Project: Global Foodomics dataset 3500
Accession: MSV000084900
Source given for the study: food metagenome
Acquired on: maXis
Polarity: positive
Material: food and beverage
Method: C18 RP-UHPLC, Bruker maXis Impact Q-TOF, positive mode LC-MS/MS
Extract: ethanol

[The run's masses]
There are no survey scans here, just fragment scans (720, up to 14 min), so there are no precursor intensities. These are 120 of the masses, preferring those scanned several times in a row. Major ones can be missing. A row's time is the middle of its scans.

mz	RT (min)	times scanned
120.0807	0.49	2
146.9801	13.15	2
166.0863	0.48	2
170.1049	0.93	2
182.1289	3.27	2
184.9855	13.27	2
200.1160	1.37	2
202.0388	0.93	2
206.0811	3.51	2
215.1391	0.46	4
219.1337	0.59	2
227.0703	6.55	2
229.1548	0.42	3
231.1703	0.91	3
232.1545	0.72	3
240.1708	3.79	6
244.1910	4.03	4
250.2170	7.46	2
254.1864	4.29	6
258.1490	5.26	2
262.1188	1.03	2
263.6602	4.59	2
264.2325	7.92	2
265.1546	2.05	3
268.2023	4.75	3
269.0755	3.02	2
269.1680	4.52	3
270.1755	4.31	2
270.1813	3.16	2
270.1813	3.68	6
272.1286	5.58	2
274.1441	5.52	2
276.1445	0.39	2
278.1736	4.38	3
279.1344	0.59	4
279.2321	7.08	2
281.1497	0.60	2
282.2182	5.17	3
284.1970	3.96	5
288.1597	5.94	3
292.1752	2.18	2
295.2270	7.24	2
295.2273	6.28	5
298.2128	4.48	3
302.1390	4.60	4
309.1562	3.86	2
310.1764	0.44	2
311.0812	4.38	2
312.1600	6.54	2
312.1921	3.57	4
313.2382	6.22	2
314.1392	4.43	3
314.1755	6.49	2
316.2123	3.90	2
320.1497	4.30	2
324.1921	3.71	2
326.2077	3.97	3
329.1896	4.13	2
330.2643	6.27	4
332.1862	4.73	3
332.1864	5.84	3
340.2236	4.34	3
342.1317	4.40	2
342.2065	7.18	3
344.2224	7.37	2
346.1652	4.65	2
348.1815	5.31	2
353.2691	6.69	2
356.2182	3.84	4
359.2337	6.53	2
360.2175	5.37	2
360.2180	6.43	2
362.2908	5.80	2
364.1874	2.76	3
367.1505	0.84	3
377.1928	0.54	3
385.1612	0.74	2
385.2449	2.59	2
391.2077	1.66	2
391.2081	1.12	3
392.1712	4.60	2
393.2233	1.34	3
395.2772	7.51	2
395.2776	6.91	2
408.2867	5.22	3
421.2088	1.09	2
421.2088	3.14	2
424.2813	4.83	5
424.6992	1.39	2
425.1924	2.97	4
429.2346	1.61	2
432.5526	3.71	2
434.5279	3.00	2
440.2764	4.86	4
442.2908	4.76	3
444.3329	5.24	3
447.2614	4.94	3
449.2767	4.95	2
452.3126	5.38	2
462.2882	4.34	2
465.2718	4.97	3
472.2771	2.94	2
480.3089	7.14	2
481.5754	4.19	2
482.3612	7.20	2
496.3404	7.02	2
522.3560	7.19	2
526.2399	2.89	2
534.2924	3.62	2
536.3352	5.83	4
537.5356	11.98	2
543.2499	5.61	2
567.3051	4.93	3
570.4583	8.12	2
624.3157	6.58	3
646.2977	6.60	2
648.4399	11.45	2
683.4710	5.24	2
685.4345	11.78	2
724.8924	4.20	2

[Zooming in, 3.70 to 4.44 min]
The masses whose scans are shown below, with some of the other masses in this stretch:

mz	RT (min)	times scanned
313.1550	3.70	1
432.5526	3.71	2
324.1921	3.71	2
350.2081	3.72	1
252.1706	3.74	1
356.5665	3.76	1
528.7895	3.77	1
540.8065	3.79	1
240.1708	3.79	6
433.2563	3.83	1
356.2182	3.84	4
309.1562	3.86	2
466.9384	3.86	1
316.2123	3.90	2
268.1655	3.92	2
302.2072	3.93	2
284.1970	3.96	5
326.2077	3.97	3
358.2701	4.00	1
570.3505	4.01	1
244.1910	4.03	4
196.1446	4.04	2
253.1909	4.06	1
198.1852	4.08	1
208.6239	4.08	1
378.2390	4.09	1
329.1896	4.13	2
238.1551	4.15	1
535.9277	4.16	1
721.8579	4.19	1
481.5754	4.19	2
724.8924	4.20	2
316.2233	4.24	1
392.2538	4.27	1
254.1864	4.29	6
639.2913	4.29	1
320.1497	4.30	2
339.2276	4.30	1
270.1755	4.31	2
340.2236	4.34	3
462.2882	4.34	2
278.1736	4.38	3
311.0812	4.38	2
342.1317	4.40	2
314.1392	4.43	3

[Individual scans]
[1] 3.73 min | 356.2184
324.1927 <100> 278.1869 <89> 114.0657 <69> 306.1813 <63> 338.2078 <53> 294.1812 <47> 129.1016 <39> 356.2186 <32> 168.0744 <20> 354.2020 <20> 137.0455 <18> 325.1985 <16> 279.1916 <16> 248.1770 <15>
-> C17H30N3O5+; most likely C17H29N3O5 as [M+H]+. No structure assigned. (p = 0.88).
Peak assignments:
- 114.0657 = C4H8N3O+
- 129.1016 = C6H13N2O+
- 248.1770 = C16H24O2+•
- 278.1869 = C15H24N3O2+ loss of C2H6O3
- 294.1812 = C15H24N3O3+ loss of C2H6O2
- 306.1813 = C16H24N3O3+
- 324.1927 = C16H26N3O4+ loss of CH4O
- 338.2078 = C17H28N3O4+ loss of H2O
- 356.2186 = precursor

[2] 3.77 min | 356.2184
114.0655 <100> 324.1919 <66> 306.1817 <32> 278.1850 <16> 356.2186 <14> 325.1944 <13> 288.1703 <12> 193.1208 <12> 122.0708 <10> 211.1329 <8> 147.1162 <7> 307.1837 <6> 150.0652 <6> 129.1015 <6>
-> Composition C17H30N3O5+; not identified further. (p = 0.91).
Peak assignments:
- 114.0655 = C4H8N3O+
- 122.0708 = C6H8N3+
- 129.1015 = C6H13N2O+
- 147.1162 = C11H15+
- 150.0652 = C7H8N3O+
- 193.1208 = C10H15N3O+•
- 211.1329 = C12H19O3+
- 288.1703 = C16H22N3O2+
- 306.1817 = C16H24N3O3+
- 324.1919 = C16H26N3O4+ loss of CH4O
- 356.2186 = precursor

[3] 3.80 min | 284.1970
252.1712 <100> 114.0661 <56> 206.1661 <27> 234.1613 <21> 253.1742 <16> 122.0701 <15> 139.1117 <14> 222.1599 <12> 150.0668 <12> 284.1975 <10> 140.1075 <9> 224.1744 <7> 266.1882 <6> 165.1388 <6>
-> C14H26N3O3+; most likely C14H25N3O3 as [M+H]+. No structure assigned. (p = 0.93).
Peak assignments:
- 114.0661 = C4H8N3O+
- 139.1117 = C9H15O+
- 140.1075 = C8H14NO+
- 150.0668 = C7H8N3O+
- 165.1388 = C10H17N2+
- 222.1599 = C12H20N3O+ loss of C2H6O2
- 252.1712 = C13H22N3O2+ loss of CH4O
- 284.1975 = precursor

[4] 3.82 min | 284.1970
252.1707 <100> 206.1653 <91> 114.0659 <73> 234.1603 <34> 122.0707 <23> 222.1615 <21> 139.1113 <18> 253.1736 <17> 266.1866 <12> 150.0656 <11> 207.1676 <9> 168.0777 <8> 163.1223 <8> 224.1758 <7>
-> C14H26N3O3+; most likely C14H25N3O3 as [M+H]+. No structure assigned. (p = 0.72).
Peak assignments:
- 114.0659 = C4H8N3O+
- 122.0707 = C6H8N3+
- 139.1113 = C9H15O+
- 150.0656 = C7H8N3O+
- 163.1223 = C10H15N2+
- 206.1653 = C12H20N3+ loss of C2H6O3
- 224.1758 = C12H22N3O+ loss of C2H4O2
- 234.1603 = C13H20N3O+
- 252.1707 = C13H22N3O2+ loss of CH4O
- 266.1866 = C14H24N3O2+ loss of H2O

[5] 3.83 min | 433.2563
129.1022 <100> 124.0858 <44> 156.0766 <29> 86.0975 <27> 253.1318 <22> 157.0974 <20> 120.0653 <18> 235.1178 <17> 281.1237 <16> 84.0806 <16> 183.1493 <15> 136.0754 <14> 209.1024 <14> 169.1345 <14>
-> Low-mass fragments fit 157.0974 C7H13N2O2+, 156.0766 C6H10N3O2+, 136.0754 C8H10NO+, 129.1022 C6H13N2O+, 120.0653 C4H10NO3+, 84.0806 C5H10N+. Often a marker: 84.0806 (lysine or pipecolate immonium); isomers are possible. No confident formula. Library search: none.

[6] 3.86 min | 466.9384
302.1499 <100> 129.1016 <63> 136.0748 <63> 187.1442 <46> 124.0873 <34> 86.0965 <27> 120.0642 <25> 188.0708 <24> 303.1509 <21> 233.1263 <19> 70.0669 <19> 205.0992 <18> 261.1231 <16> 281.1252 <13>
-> Low-mass fragments fit 86.0965 C5H12N+. Often a marker: 86.0965 (leucine or isoleucine immonium); isomers are possible. No confident formula. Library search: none.

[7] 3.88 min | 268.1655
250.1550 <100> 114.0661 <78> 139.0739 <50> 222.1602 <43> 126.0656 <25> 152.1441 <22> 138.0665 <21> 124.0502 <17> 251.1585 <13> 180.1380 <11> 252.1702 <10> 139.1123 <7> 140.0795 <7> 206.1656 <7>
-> C13H22N3O3+; most likely C13H21N3O3 as [M+H]+. No structure assigned. (p = 0.93). Class: Carboxylic acids and derivatives.
Peak assignments:
- 114.0661 = C4H8N3O+
- 124.0502 = C5H6N3O+
- 126.0656 = C5H8N3O+
- 138.0665 = C6H8N3O+
- 139.0739 = C6H9N3O+•
- 139.1123 = C9H15O+
- 152.1441 = C10H18N+
- 180.1380 = C11H18NO+ loss of C2H4N2O2
- 206.1656 = C12H20N3+ loss of CH2O3
- 222.1602 = C12H20N3O+ loss of CH2O2
- 250.1550 = C13H20N3O2+ loss of H2O

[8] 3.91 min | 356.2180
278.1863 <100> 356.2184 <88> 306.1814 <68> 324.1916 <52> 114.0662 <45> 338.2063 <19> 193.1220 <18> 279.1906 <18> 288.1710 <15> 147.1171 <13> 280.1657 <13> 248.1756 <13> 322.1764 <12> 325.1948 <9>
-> C17H30N3O5+; most likely C17H29N3O5 as [M+H]+. No structure assigned. (p = 0.92).
Peak assignments:
- 114.0662 = C4H8N3O+
- 147.1171 = C11H15+
- 193.1220 = C12H17O2+
- 248.1756 = C14H22N3O+
- 278.1863 = C15H24N3O2+ loss of C2H6O3
- 280.1657 = C14H22N3O3+ loss of C3H8O2
- 288.1710 = C16H22N3O2+
- 306.1814 = C16H24N3O3+
- 322.1764 = C16H24N3O4+
- 324.1916 = C16H26N3O4+ loss of CH4O
- 338.2063 = C17H28N3O4+ loss of H2O
- 356.2184 = precursor

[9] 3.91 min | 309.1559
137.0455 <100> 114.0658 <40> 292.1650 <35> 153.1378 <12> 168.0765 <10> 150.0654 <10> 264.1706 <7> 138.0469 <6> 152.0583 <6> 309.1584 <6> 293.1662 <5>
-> Ion formula probably C14H21N4O4+. (p = 0.55).
Peak assignments:
- 114.0658 = C4H8N3O+
- 137.0455 = C5H5N4O+
- 150.0654 = C7H8N3O+
- 153.1378 = C9H17N2+
- 168.0765 = C7H10N3O2+
- 309.1584 = precursor

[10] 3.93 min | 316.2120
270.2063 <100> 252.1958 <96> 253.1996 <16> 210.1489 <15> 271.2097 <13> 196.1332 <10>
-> C16H30NO5+; most likely C16H29NO5 as [M+H]+. No structure assigned. (p = 0.88). Class: Carboxylic acids and derivatives.
Peak assignments:
- 196.1332 = C11H18NO2+
- 210.1489 = C12H20NO2+
- 252.1958 = C15H26NO2+ loss of CH2O2 + H2O
- 270.2063 = C15H28NO3+ loss of CH2O2

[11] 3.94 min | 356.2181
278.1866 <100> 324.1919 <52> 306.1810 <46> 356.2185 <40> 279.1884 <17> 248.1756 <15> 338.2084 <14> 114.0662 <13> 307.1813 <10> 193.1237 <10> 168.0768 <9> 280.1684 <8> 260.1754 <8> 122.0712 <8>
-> C17H30N3O5+; most likely C17H29N3O5 as [M+H]+. No structure assigned. (p = 0.92).
Peak assignments:
- 114.0662 = C4H8N3O+
- 122.0712 = C6H8N3+
- 168.0768 = C7H10N3O2+
- 248.1756 = C14H22N3O+
- 260.1754 = C15H22N3O+
- 278.1866 = C15H24N3O2+ loss of C2H6O3
- 306.1810 = C16H24N3O3+
- 324.1919 = C16H26N3O4+ loss of CH4O
- 338.2084 = C17H28N3O4+ loss of H2O
- 356.2185 = precursor

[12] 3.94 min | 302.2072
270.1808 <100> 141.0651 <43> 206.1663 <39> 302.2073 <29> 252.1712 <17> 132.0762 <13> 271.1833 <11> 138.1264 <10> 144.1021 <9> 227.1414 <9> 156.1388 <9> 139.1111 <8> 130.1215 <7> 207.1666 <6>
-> Ion formula probably C14H28N3O4+. This ion alone may not settle the call. (p = 0.76).
Peak assignments:
- 132.0762 = C4H10N3O2+
- 139.1111 = C9H15O+
- 141.0651 = C6H9N2O2+
- 144.1021 = C7H14NO2+
- 156.1388 = C9H18NO+
- 252.1712 = C13H22N3O2+
- 270.1808 = C13H24N3O3+ loss of CH4O
- 302.2073 = precursor

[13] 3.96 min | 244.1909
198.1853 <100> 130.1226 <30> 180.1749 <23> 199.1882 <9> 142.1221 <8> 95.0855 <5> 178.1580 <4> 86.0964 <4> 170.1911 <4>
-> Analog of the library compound (CC(C)CC(NCCCCCC(=O)O)C(=O)O); mass difference -1.9793, +CH2 -O. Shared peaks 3, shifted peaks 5. Ion C13H26NO3+, neutral C13H25NO3. Treat the relationship as a lead only.
Peak assignments:
- 86.0964 = C5H12N+
- 95.0855 = C7H11+
- 130.1226 = C7H16NO+
- 180.1749 = C12H22N+ loss of CH2O2 + H2O
- 198.1853 = C12H24NO+ loss of CH2O2

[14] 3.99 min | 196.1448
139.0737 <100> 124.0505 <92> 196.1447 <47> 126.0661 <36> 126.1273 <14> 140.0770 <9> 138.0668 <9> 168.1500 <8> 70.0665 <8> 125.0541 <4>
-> C10H18N3O+; most likely C10H17N3O as [M+H]+. No structure assigned. (p = 0.91).
Peak assignments:
- 124.0505 = C5H6N3O+ loss of C5H12
- 126.0661 = C5H8N3O+ loss of C5H10
- 126.1273 = C8H16N+ loss of C2H2N2O
- 138.0668 = C6H8N3O+ loss of C4H10
- 139.0737 = C6H9N3O+•
- 168.1500 = C9H18N3+ loss of CO
- 196.1447 = precursor
Chance of each structure for C10H17N3O [M+H]+:
- CCCCCC=C1C(=O)NC(=N)N1C (in silico): 15%
- 4-[[methyl(pentyl)amino]methylidene]-1H-imidazol-5-one, CCCCCN(C)C=C1N=CNC1=O: 6%
- 2-amino-4-methyl-5-(3-methylbutyl)-1H-pyrimidin-6-one, Cc1nc(N)[nH]c(=O)c1CCC(C)C: 4%
- not listed: 75%

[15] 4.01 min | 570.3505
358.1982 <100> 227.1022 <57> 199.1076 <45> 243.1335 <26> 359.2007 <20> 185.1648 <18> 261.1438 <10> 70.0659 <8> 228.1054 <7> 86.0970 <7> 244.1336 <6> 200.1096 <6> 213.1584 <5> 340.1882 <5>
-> Tentatively CC(C)CC(NC(=O)C(CC(C)C)NC(=O)C1CCCN1C(=O)C(N)C(C)C)C(=O)NC(CCC(=O)O)C(=O)O or a related isomer (C27H47N5O8, [M+H]+). (p = 0.52).
Peak assignments:
- 70.0659 = C4H8N+
- 86.0970 = C5H12N+
- 185.1648 = C10H21N2O+
- 199.1076 = C9H15N2O3+
- 227.1022 = C10H15N2O4+
- 243.1335 = C11H19N2O4+
- 244.1336 = C15H18NO2+
- 261.1438 = C11H21N2O5+

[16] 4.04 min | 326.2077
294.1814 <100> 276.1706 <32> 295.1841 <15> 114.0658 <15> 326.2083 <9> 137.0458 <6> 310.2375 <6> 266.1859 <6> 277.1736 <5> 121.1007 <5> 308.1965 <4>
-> Ion formula probably C16H28N3O4+. (p = 0.59).
Peak assignments:
- 114.0658 = C4H8N3O+
- 121.1007 = C9H13+
- 266.1859 = C14H24N3O2+ loss of C2H4O2
- 276.1706 = C15H22N3O2+
- 294.1814 = C15H24N3O3+ loss of CH4O
- 308.1965 = C16H26N3O3+ loss of H2O
- 326.2083 = precursor

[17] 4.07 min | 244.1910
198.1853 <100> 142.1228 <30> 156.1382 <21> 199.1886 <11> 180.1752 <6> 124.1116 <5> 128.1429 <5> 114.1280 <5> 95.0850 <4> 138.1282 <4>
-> C13H26NO3+; most likely C13H25NO3 as [M+H]+. No structure assigned. (p = 1.00). Class: Carboxylic acids and derivatives.
Peak assignments:
- 95.0850 = C7H11+
- 114.1280 = C7H16N+
- 124.1116 = C8H14N+
- 128.1429 = C8H18N+
- 138.1282 = C9H16N+
- 142.1228 = C8H16NO+
- 156.1382 = C9H18NO+ loss of C4H8O2
- 180.1752 = C12H22N+ loss of CH2O2 + H2O
- 198.1853 = C12H24NO+ loss of CH2O2

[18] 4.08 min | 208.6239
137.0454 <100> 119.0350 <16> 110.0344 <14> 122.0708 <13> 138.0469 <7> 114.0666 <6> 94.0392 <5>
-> No confident formula. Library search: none.

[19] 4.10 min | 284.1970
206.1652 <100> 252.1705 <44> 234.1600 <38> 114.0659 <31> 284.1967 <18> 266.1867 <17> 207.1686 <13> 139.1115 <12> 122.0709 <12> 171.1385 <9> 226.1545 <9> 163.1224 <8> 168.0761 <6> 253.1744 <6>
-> C14H26N3O3+; most likely C14H25N3O3 as [M+H]+. No structure assigned. (p = 0.74).
Peak assignments:
- 114.0659 = C4H8N3O+
- 122.0709 = C6H8N3+
- 139.1115 = C9H15O+
- 163.1224 = C10H15N2+
- 168.0761 = C7H10N3O2+
- 171.1385 = C10H19O2+
- 206.1652 = C12H20N3+ loss of C2H6O3
- 226.1545 = C11H20N3O2+ loss of C3H6O
- 234.1600 = C13H20N3O+
- 252.1705 = C13H22N3O2+ loss of CH4O
- 266.1867 = C14H24N3O2+ loss of H2O
- 284.1967 = precursor

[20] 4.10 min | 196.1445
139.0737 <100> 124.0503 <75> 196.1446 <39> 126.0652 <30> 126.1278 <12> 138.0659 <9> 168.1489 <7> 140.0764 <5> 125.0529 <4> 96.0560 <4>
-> C10H18N3O+; most likely C10H17N3O as [M+H]+. No structure assigned. (p = 0.92).
Peak assignments:
- 96.0560 = C4H6N3+
- 124.0503 = C5H6N3O+ loss of C5H12
- 126.0652 = C5H8N3O+ loss of C5H10
- 126.1278 = C8H16N+ loss of C2H2N2O
- 138.0659 = C6H8N3O+ loss of C4H10
- 139.0737 = C6H9N3O+•
- 168.1489 = C9H18N3+ loss of CO
- 196.1446 = precursor
Chance of each structure for C10H17N3O [M+H]+:
- CCCCCC=C1C(=O)NC(=N)N1C (in silico): 15%
- 4-[[methyl(pentyl)amino]methylidene]-1H-imidazol-5-one, CCCCCN(C)C=C1N=CNC1=O: 6%
- 2-amino-4-methyl-5-(3-methylbutyl)-1H-pyrimidin-6-one, Cc1nc(N)[nH]c(=O)c1CCC(C)C: 4%
- not listed: 75%

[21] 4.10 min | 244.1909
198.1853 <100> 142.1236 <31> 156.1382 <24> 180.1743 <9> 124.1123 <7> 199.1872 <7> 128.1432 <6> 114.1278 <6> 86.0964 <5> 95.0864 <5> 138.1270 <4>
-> C13H26NO3+; most likely C13H25NO3 as [M+H]+. No structure assigned. (p = 1.00). Class: Carboxylic acids and derivatives.
Peak assignments:
- 86.0964 = C5H12N+
- 95.0864 = C7H11+
- 114.1278 = C7H16N+
- 124.1123 = C8H14N+
- 128.1432 = C8H18N+
- 138.1270 = C9H16N+
- 156.1382 = C9H18NO+ loss of C4H8O2
- 180.1743 = C12H22N+ loss of CH2O2 + H2O
- 198.1853 = C12H24NO+ loss of CH2O2

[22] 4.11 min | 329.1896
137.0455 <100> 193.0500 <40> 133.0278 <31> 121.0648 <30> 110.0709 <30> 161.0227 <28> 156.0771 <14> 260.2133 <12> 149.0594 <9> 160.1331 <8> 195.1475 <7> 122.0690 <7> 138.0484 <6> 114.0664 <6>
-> Low-mass fragments fit 160.1331 C8H18NO2+, 121.0648 C8H9O+, 114.0664 C4H8N3O+, 110.0709 C5H8N3+. Often a marker: 110.0709 (histidine immonium); isomers are possible. No confident formula. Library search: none.

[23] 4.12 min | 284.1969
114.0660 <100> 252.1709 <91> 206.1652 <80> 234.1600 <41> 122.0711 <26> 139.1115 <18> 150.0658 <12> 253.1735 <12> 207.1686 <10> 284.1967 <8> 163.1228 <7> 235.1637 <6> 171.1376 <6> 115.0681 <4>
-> C14H26N3O3+; most likely C14H25N3O3 as [M+H]+. No structure assigned. (p = 0.96).
Peak assignments:
- 114.0660 = C4H8N3O+
- 122.0711 = C6H8N3+
- 139.1115 = C9H15O+
- 150.0658 = C7H8N3O+
- 163.1228 = C10H15N2+
- 171.1376 = C10H19O2+
- 206.1652 = C12H20N3+ loss of C2H6O3
- 234.1600 = C13H20N3O+
- 252.1709 = C13H22N3O2+ loss of CH4O
- 284.1967 = precursor

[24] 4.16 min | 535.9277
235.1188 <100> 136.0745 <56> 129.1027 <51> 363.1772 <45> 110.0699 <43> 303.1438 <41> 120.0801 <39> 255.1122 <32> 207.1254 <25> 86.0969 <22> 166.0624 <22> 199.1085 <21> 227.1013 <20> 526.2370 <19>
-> Low-mass fragments fit 129.1027 C6H13N2O+, 120.0801 C8H10N+, 86.0969 C5H12N+. Often a marker: 120.0801 (phenylalanine immonium), 86.0969 (leucine or isoleucine immonium); isomers are possible. No confident formula. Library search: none.

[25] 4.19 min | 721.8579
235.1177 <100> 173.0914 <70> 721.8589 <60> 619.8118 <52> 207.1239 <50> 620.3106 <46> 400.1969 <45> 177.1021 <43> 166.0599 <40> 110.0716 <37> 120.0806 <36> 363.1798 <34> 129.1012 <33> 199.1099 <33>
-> Low-mass fragments fit 173.0914 C7H13N2O3+, 120.0806 C8H10N+, 110.0716 C5H8N3+. Often a marker: 120.0806 (phenylalanine immonium), 110.0716 (histidine immonium); isomers are possible. No confident formula. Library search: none.

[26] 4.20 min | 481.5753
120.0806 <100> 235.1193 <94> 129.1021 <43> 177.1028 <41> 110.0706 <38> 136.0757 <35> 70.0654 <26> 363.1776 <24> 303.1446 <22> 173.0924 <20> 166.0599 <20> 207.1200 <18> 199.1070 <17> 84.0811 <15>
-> Low-mass fragments fit 173.0924 C7H13N2O3+, 136.0757 C8H10NO+, 129.1021 C6H13N2O+, 120.0806 C8H10N+, 110.0706 C5H8N3+, 84.0811 C5H10N+, 70.0654 C4H8N+. Often a marker: 136.0757 (tyrosine immonium), 120.0806 (phenylalanine immonium), 110.0706 (histidine immonium); isomers are possible. No confident formula. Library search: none.

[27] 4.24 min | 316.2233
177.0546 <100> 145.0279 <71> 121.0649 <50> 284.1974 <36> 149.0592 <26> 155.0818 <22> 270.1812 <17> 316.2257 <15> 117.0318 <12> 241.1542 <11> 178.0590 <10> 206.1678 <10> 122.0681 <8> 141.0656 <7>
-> C15H30N3O4+; most likely C15H29N3O4 as [M+H]+. No structure assigned. This scan alone may not settle the call. (p = 0.82).
Peak assignments:
- 121.0649 = C8H9O+
- 141.0656 = C6H9N2O2+
- 145.0279 = C9H5O2+
- 149.0592 = C9H9O2+
- 155.0818 = C7H11N2O2+
- 241.1542 = C12H21N2O3+ loss of C3H9NO
- 270.1812 = C13H24N3O3+ loss of C2H6O
- 284.1974 = C14H26N3O3+ loss of CH4O
- 316.2257 = precursor

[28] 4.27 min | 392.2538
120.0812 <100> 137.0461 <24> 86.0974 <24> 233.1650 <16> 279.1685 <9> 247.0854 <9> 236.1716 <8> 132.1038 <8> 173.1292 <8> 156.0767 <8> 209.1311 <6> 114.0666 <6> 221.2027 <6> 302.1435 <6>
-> Tentatively Phe-Leu-Leu, CC(C)CC(NC(=O)C(CC(C)C)NC(=O)C(N)Cc1ccccc1)C(=O)O or a related isomer (C21H33N3O4, [M+H]+). (p = 0.52). Class: Polypeptides. This scan alone may not settle the call.
Peak assignments:
- 114.0666 = C4H8N3O+
- 120.0812 = C8H10N+
- 137.0461 = C7H7NO2+•
- 156.0767 = C6H10N3O2+
- 173.1292 = C8H17N2O2+
- 233.1650 = C14H21N2O+
Chance of each structure for C21H33N3O4 [M+H]+:
- Phe-Leu-Leu, CC(C)CC(NC(=O)C(CC(C)C)NC(=O)C(N)Cc1ccccc1)C(=O)O: 27%
- Phe-Leu-Ile, CCC(C)C(NC(=O)C(CC(C)C)NC(=O)C(N)Cc1ccccc1)C(=O)O: 11%
- Phe-Ile-Leu, CCC(C)C(NC(=O)C(N)Cc1ccccc1)C(=O)NC(CC(C)C)C(=O)O: 7%
- Phe-Ile-Ile, CCC(C)C(NC(=O)C(NC(=O)C(N)Cc1ccccc1)C(C)CC)C(=O)O: 4%
- not listed: 51%

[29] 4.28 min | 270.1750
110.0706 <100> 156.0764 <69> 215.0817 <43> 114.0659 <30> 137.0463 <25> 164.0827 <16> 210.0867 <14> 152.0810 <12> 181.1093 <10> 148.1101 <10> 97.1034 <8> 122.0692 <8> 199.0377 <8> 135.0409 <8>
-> Low-mass fragments fit 110.0706 C5H8N3+. Often a marker: 110.0706 (histidine immonium); isomers are possible. No confident formula. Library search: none.

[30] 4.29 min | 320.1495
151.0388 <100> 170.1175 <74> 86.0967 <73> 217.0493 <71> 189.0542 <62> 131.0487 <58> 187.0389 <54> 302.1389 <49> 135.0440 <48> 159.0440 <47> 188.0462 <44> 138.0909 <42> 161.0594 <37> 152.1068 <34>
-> Composition C17H22NO5+; not identified further. (p = 1.00). Class: Benzodioxoles.
Peak assignments:
- 86.0967 = C5H12N+
- 131.0487 = C9H7O+
- 135.0440 = C8H7O2+
- 138.0909 = C8H12NO+
- 151.0388 = C8H7O3+
- 152.1068 = C9H14NO+
- 159.0440 = C10H7O2+
- 161.0594 = C10H9O2+
- 170.1175 = C9H16NO2+
- 187.0389 = C11H7O3+
- 188.0462 = C11H8O3+•
- 189.0542 = C11H9O3+
- 217.0493 = C12H9O4+
- 302.1389 = C17H20NO4+ loss of H2O

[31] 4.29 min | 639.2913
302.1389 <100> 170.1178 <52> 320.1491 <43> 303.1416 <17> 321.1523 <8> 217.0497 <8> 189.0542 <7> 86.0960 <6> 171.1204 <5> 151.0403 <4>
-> Ion formula probably C34H43N2O10+. (p = 0.89). Class: Benzodioxoles. This ion alone may not settle the call.
Peak assignments:
- 86.0960 = C5H12N+
- 170.1178 = C9H16NO2+
- 189.0542 = C11H9O3+
- 217.0497 = C12H9O4+
- 302.1389 = C17H20NO4+
- 320.1491 = C17H22NO5+

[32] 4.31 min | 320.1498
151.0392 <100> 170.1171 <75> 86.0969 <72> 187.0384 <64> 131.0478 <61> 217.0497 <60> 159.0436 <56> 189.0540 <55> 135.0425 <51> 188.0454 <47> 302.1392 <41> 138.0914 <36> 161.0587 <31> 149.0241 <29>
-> Composition C17H22NO5+; not identified further. (p = 1.00). Class: Benzodioxoles.
Peak assignments:
- 86.0969 = C5H12N+
- 138.0914 = C8H12NO+
- 149.0241 = C8H5O3+
- 151.0392 = C8H7O3+
- 159.0436 = C10H7O2+
- 161.0587 = C10H9O2+
- 170.1171 = C9H16NO2+
- 187.0384 = C11H7O3+
- 189.0540 = C11H9O3+
- 217.0497 = C12H9O4+
- 302.1392 = C17H20NO4+ loss of H2O

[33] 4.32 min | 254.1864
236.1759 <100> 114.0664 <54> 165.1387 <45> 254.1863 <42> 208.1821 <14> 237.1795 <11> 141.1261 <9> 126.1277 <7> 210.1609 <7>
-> C13H24N3O2+; most likely C13H23N3O2 as [M+H]+. No structure assigned. (p = 0.77).
Peak assignments:
- 114.0664 = C4H8N3O+
- 126.1277 = C8H16N+
- 165.1387 = C10H17N2+ loss of C3H7NO2
- 236.1759 = C13H22N3O+ loss of H2O
- 254.1863 = precursor

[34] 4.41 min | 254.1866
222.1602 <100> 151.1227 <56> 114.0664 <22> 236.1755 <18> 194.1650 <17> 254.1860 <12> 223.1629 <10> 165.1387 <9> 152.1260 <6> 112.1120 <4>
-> C13H24N3O2+; most likely C13H23N3O2 as [M+H]+. No structure assigned. (p = 0.78).
Peak assignments:
- 112.1120 = C7H14N+
- 114.0664 = C4H8N3O+
- 151.1227 = C9H15N2+
- 165.1387 = C10H17N2+ loss of C3H7NO2
- 194.1650 = C11H20N3+ loss of C2H4O2
- 222.1602 = C12H20N3O+ loss of CH4O
- 236.1755 = C13H22N3O+ loss of H2O
- 254.1860 = precursor

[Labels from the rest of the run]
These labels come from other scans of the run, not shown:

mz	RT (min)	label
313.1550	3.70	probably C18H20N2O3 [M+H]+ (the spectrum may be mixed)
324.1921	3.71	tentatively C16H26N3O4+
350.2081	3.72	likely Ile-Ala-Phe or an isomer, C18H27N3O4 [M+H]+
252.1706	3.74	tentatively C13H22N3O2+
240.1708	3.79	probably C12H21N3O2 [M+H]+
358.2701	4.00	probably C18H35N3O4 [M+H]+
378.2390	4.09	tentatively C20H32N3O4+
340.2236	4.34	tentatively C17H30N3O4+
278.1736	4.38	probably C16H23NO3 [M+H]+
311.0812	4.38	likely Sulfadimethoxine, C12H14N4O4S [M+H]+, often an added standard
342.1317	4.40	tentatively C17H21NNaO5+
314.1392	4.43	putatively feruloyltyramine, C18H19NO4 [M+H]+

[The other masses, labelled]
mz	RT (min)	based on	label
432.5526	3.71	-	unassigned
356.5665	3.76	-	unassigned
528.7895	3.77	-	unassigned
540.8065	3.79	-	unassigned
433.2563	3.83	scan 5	unassigned
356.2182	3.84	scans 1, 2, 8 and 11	probably C17H29N3O5 [M+H]+
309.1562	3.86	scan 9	tentatively C14H21N4O4+
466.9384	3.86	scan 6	unassigned
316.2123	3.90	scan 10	probably C16H29NO5 [M+H]+
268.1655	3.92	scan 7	probably C13H21N3O3 [M+H]+
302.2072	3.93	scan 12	tentatively C14H28N3O4+
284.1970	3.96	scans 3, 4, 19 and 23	probably C14H25N3O3 [M+H]+
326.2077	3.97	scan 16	tentatively C16H28N3O4+
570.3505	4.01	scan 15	tentatively CC(C)CC(NC(=O)C(CC(C)C)NC(=O)C1CCCN1C(=O)C(N)C(C)C)C(=O)NC(CCC(=O)O)C(=O)O or an isomer, C27H47N5O8 [M+H]+
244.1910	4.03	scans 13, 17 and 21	probably C13H25NO3 [M+H]+
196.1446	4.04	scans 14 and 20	probably C10H17N3O [M+H]+
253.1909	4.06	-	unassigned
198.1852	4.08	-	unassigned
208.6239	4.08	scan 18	unassigned
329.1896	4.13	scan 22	unassigned
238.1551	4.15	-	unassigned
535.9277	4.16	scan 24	unassigned
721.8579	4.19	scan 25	unassigned
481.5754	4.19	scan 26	unassigned
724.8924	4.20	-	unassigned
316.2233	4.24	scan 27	probably C15H29N3O4 [M+H]+
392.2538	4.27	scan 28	tentatively Phe-Leu-Leu or an isomer, C21H33N3O4 [M+H]+
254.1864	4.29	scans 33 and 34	probably C13H23N3O2 [M+H]+
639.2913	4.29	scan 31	tentatively C34H43N2O10+
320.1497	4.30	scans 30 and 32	C17H22NO5+
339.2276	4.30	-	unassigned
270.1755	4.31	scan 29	unassigned
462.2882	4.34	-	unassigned